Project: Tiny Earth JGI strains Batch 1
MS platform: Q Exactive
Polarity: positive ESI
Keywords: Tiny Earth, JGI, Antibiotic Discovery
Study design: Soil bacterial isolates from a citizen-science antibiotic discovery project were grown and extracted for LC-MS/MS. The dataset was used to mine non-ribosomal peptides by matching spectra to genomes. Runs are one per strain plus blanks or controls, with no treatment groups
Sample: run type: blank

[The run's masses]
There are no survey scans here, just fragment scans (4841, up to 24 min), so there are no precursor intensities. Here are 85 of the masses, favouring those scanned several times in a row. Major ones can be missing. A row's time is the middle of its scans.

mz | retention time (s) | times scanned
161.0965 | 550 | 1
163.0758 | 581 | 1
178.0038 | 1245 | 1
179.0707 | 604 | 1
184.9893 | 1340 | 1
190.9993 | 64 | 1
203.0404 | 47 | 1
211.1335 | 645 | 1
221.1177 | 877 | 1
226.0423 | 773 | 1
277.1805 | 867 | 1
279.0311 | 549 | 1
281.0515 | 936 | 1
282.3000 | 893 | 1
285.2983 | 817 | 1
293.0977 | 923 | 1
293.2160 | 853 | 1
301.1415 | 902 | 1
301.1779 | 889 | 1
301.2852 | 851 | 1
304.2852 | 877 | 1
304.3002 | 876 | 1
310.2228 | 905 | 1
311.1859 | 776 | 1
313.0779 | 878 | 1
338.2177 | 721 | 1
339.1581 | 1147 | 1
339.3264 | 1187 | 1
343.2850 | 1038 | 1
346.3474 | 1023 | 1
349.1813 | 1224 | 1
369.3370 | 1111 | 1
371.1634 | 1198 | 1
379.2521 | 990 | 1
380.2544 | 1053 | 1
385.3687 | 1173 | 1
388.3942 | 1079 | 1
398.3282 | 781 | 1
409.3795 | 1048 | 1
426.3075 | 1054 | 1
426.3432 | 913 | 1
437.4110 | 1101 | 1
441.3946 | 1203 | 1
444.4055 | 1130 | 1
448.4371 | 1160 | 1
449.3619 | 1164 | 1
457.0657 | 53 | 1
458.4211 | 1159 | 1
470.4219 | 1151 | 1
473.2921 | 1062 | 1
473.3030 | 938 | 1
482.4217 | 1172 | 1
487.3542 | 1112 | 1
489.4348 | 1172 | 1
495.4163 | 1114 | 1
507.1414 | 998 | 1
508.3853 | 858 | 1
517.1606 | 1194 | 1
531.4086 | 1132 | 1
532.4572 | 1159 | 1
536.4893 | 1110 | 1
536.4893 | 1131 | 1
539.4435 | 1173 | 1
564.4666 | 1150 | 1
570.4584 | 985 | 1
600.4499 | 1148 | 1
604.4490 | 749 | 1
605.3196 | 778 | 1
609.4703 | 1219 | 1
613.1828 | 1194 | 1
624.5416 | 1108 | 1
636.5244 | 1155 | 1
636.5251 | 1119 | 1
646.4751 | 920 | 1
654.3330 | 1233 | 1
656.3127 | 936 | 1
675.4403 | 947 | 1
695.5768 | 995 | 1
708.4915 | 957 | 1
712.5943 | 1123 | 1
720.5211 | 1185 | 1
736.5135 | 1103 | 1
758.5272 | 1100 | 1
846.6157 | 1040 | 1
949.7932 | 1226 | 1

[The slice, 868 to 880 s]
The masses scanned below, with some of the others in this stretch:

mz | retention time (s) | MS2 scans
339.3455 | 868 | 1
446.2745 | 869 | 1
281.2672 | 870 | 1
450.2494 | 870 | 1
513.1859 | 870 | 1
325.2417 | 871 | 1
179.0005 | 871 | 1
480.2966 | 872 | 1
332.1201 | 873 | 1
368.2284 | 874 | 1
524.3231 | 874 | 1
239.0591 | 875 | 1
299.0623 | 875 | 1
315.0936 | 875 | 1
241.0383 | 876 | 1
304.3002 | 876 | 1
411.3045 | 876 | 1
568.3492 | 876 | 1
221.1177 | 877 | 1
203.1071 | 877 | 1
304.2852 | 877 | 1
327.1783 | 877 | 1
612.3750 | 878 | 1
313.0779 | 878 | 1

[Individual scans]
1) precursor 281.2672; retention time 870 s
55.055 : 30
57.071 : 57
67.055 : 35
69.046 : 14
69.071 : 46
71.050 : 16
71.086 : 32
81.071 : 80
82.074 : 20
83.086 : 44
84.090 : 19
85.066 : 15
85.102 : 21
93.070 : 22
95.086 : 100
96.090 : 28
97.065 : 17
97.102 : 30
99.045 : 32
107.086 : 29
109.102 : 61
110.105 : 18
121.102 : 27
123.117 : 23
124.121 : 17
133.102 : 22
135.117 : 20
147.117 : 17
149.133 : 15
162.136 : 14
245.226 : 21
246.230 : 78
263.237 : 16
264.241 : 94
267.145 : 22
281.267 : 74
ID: Ion formula C18H34NO+; adduct and structure open. The selected precursor is its M+1 isotope peak.

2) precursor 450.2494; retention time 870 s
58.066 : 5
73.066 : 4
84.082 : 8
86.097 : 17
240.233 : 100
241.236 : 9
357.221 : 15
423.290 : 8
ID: Fragments with one fitting formula: 86.097 C5H12N+, 84.082 C5H10N+, 58.066 C3H8N+.

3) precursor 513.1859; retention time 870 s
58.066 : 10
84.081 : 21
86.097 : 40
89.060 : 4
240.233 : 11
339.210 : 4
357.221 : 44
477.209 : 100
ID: Losses from the precursor: HCl to 477.209. Fragments with one fitting formula: 86.097 C5H12N+, 84.081 C5H10N+, 58.066 C3H8N+.

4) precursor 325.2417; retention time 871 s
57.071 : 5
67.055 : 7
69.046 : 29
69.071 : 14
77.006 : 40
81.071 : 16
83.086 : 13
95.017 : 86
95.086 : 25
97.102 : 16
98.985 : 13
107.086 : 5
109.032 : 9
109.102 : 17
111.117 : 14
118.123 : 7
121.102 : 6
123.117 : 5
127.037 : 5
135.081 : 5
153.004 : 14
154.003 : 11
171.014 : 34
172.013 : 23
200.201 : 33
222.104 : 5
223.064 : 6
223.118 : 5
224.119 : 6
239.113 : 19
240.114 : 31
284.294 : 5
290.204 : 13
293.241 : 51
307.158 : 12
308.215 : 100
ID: Losses from the precursor: NH3 to 308.215, H2O + NH3 to 290.204. Fragments with one fitting formula: 121.102 C9H13+, 118.123 C6H16NO+, 111.117 C8H15+, 109.102 C8H13+, 107.086 C8H11+, 97.102 C7H13+, 95.086 C7H11+, 83.086 C6H11+, 81.071 C6H9+, 69.071 C5H9+, 69.046 C3H5N2+, 67.055 C5H7+, 57.071 C4H9+.

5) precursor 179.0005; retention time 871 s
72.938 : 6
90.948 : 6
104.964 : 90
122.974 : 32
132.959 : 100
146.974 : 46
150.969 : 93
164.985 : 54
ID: Likely inorganic or metal-containing ion.

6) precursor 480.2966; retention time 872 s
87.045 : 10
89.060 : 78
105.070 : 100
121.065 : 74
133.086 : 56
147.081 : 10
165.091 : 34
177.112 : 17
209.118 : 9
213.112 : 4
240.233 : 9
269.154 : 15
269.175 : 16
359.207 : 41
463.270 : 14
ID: Ion formula C26H42NO7+; adduct and structure open.
Assigned peaks: 87.045: C4H7O2+; 105.070: C8H9+; 121.065: C8H9O+; 147.081: C10H11O+; 165.091: C10H13O2+; 209.118: C12H17O3+; 213.112: C11H17O4+; 240.233: C15H30NO+; 269.175: C15H25O4+; 359.207: C18H31O7+; 463.270: C26H39O7+

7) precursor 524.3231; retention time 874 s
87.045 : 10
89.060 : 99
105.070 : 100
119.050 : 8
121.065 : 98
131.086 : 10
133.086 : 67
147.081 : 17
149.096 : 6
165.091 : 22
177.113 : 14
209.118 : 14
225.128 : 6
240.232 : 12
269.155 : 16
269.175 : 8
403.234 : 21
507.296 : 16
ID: Ion formula probably C28H46NO8+.
Assigned peaks: 87.045: C4H7O2+; 105.070: C8H9+; 119.050: C8H7O+; 121.065: C8H9O+; 131.086: C10H11+; 147.081: C10H11O+; 149.096: C10H13O+; 165.091: C10H13O2+; 209.118: C12H17O3+; 225.128: C16H17O+; 240.232: C15H30NO+; 269.155: C18H21O2+; 403.234: C20H35O8+; 507.296: C28H43O8+

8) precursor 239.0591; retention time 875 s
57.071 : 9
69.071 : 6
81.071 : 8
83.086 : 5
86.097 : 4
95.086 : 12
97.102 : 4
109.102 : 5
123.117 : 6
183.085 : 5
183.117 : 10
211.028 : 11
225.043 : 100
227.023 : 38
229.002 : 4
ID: Losses from the precursor: C2H4 to 211.028. Fragments with one fitting formula: 95.086 C7H11+, 83.086 C6H11+, 81.071 C6H9+, 69.071 C5H9+, 57.071 C4H9+.

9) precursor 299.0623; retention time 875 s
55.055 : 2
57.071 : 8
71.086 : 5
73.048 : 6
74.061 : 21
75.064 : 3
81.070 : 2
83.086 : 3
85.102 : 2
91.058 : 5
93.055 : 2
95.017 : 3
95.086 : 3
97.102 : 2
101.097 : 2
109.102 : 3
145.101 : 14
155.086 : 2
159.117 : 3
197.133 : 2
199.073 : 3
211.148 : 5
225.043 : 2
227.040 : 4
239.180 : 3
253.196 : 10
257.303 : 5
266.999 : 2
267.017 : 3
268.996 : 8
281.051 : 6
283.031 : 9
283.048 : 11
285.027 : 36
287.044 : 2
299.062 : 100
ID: Fragments with one fitting formula: 97.102 C7H13+, 95.086 C7H11+, 93.055 C3H9O3+, 85.102 C6H13+, 83.086 C6H11+, 81.070 C6H9+, 74.061 C3H8NO+, 71.086 C5H11+, 57.071 C4H9+, 55.055 C4H7+.

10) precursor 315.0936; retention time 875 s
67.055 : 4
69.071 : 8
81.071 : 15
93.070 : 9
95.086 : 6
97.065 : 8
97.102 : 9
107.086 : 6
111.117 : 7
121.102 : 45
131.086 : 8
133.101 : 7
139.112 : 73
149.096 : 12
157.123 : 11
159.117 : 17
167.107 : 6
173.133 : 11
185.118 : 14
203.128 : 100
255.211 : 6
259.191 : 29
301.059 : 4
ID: Candidate ion formulas, none certain: C11H23O6S2+ 0.74. The first would be C11H22O6S2 as [M+H]+. If C11H23O6S2+: fragments: 203.128 C10H19O4+, 185.118 C10H17O3+, 167.107 C10H15O2+, 157.123 C9H17O2+, 149.096 C10H13O+, 139.112 C9H15O+, 133.101 C10H13+, 131.086 C10H11+, 121.102 C9H13+, 111.117 C8H15+, 107.086 C8H11+, 97.102 C7H13+, 97.065 C6H9O+, 95.086 C7H11+, 93.070 C7H9+, 81.071 C6H9+, 69.071 C5H9+, 67.055 C5H7+.

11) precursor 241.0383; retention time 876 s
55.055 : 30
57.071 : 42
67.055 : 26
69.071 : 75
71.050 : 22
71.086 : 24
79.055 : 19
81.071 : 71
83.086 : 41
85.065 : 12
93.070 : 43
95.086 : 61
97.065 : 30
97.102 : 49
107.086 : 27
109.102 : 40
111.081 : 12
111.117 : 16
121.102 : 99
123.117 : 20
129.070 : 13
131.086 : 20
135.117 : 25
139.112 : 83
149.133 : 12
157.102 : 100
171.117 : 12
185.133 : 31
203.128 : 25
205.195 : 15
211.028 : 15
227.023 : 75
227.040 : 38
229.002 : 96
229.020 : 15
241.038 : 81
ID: Losses from the precursor: CH2O to 211.028. Fragments with one fitting formula: 97.065 C6H9O+, 93.070 C7H9+, 85.065 C5H9O+, 83.086 C6H11+, 81.071 C6H9+, 79.055 C6H7+, 71.086 C5H11+, 71.050 C4H7O+, 69.071 C5H9+, 67.055 C5H7+, 57.071 C4H9+.

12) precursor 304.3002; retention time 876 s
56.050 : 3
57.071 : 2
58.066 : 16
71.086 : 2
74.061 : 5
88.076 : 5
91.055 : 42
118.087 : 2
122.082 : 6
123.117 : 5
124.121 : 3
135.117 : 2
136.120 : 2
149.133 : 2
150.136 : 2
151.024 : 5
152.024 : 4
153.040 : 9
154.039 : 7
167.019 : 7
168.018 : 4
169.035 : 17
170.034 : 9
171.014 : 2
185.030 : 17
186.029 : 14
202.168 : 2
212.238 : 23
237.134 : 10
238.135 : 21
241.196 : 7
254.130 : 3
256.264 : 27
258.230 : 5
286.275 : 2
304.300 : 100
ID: Tentatively Benzododecinium, CCCCCCCCCCCC[N+](C)(C)Cc1ccccc1 or a related isomer (C21H38N, [M]+).

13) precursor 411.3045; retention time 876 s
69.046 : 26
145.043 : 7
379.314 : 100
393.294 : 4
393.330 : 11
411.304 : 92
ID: Fragments with one fitting formula: 69.046 C3H5N2+. Candidate ion formulas, none certain: C23H43N2O2S+ 0.29.

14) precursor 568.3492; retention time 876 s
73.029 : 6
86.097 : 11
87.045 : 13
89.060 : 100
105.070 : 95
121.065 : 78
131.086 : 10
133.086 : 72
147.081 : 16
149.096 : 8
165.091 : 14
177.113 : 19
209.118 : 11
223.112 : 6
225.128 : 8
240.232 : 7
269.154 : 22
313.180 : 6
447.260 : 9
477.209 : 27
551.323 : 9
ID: Likely formula C30H46O9 ([M+NH4]+, ion C30H50NO9+).
Assigned peaks: 73.029: C3H5O2+; 87.045: C4H7O2+; 89.060: C4H9O2+; 105.070: C8H9+; 121.065: C8H9O+; 131.086: C10H11+; 133.086: C6H13O3+; 147.081: C10H11O+; 149.096: C10H13O+; 165.091: C10H13O2+; 177.113: C8H17O4+; 209.118: C12H17O3+; 223.112: C16H15O+; 225.128: C16H17O+; 240.232: C15H30NO+; 269.154: C18H21O2+; 447.260: C22H39O9+; 551.323: C30H47O9+
Ranked candidates for C30H46O9 [M+NH4]+: CC(c1ccccc1)c1ccc(OCCOCCOCCOCCOCCOCCOCCOCCO)cc1 (in silico): 0.10; something else: 0.90

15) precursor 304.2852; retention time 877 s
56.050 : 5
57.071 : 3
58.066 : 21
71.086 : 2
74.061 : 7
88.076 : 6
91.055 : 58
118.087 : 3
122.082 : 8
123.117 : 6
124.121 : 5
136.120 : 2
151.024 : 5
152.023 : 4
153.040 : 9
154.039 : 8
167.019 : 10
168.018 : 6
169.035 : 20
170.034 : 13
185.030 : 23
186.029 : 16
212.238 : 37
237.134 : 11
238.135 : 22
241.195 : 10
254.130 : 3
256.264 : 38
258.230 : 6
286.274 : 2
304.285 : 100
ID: Ion formula probably C17H38NO3+.
Assigned peaks: 56.050: C3H6N+; 57.071: C4H9+; 58.066: C3H8N+; 71.086: C5H11+; 74.061: C3H8NO+; 88.076: C4H10NO+; 91.055: C7H7+; 118.087: C5H12NO2+; 122.082: C4H12NO3+; 123.117: C9H15+; 212.238: C14H30N+; 256.264: C16H34NO+; 286.274: C17H36NO2+; 304.285: C17H38NO3+ (precursor)

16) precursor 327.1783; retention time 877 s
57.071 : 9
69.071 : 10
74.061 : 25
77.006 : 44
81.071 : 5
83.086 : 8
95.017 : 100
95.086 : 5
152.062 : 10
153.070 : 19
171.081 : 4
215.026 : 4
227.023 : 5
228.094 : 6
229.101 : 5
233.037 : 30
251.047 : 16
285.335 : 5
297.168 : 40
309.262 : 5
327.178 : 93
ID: Ion formula C15H28NaO6+; adduct and structure open. Another ion of the same compound would help confirm this.

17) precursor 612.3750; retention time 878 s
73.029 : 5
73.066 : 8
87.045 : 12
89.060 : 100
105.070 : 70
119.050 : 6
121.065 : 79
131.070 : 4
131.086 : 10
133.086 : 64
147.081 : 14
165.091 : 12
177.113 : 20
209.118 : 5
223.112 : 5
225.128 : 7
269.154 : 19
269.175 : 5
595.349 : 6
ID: Likely formula C32H50O10 ([M+NH4]+, ion C32H54NO10+).
Assigned peaks: 73.029: C3H5O2+; 73.066: C4H9O+; 87.045: C4H7O2+; 89.060: C4H9O2+; 105.070: C8H9+; 119.050: C8H7O+; 121.065: C8H9O+; 131.070: C6H11O3+; 131.086: C10H11+; 133.086: C6H13O3+; 147.081: C10H11O+; 165.091: C10H13O2+; 177.113: C8H17O4+; 209.118: C12H17O3+; 223.112: C16H15O+; 225.128: C16H17O+; 269.154: C18H21O2+; 269.175: C15H25O4+; 595.349: C32H51O10+
Ranked candidates for C32H50O10 [M+NH4]+: CC(c1ccccc1)c1ccc(OCCOCCOCCOCCOCCOCCOCCOCCOCCO)cc1 (in silico): 0.09; OCCOCCOCCOCCOCCOCCOCCOCCOCCOc1ccccc1CCc1ccccc1 (in silico): 0.03; something else: 0.88

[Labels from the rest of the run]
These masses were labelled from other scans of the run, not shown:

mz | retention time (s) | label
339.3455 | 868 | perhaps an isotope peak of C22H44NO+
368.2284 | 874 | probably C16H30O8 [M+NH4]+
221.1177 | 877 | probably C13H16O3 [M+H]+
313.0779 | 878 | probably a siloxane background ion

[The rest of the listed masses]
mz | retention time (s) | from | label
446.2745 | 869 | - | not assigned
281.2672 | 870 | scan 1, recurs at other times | perhaps an isotope peak of C18H34NO+ (perhaps background, or a peak's tail)
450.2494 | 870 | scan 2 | not assigned
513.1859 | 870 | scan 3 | not assigned
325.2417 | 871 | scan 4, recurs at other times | not assigned (perhaps background, or a peak's tail)
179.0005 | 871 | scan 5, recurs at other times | probably an inorganic or metal-containing ion (perhaps background, or a peak's tail)
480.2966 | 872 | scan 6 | C26H42NO7+
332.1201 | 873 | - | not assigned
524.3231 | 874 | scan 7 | tentatively C28H46NO8+
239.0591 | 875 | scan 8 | not assigned
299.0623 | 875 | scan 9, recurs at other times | not assigned (perhaps background, or a peak's tail)
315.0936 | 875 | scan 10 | not assigned
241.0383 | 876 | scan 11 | not assigned
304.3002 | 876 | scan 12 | tentatively Benzododecinium or an isomer, C21H38N [M]+, usually a lab contaminant
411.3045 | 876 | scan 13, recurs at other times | not assigned (perhaps background, or a peak's tail)
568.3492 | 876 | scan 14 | probably C30H46O9 [M+NH4]+
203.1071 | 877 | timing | probably [M+H-H2O]+ of the molecule that gives 221.1177 (C13H16O3)
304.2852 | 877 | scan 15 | tentatively C17H38NO3+
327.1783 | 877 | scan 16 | probably C15H28NaO6+
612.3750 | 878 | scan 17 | probably C32H50O10 [M+NH4]+

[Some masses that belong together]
- At 877 s, 2 masses probably come from one molecule, C13H16O3: 221.1177 [M+H]+ and 203.1071 [M+H-H2O]+.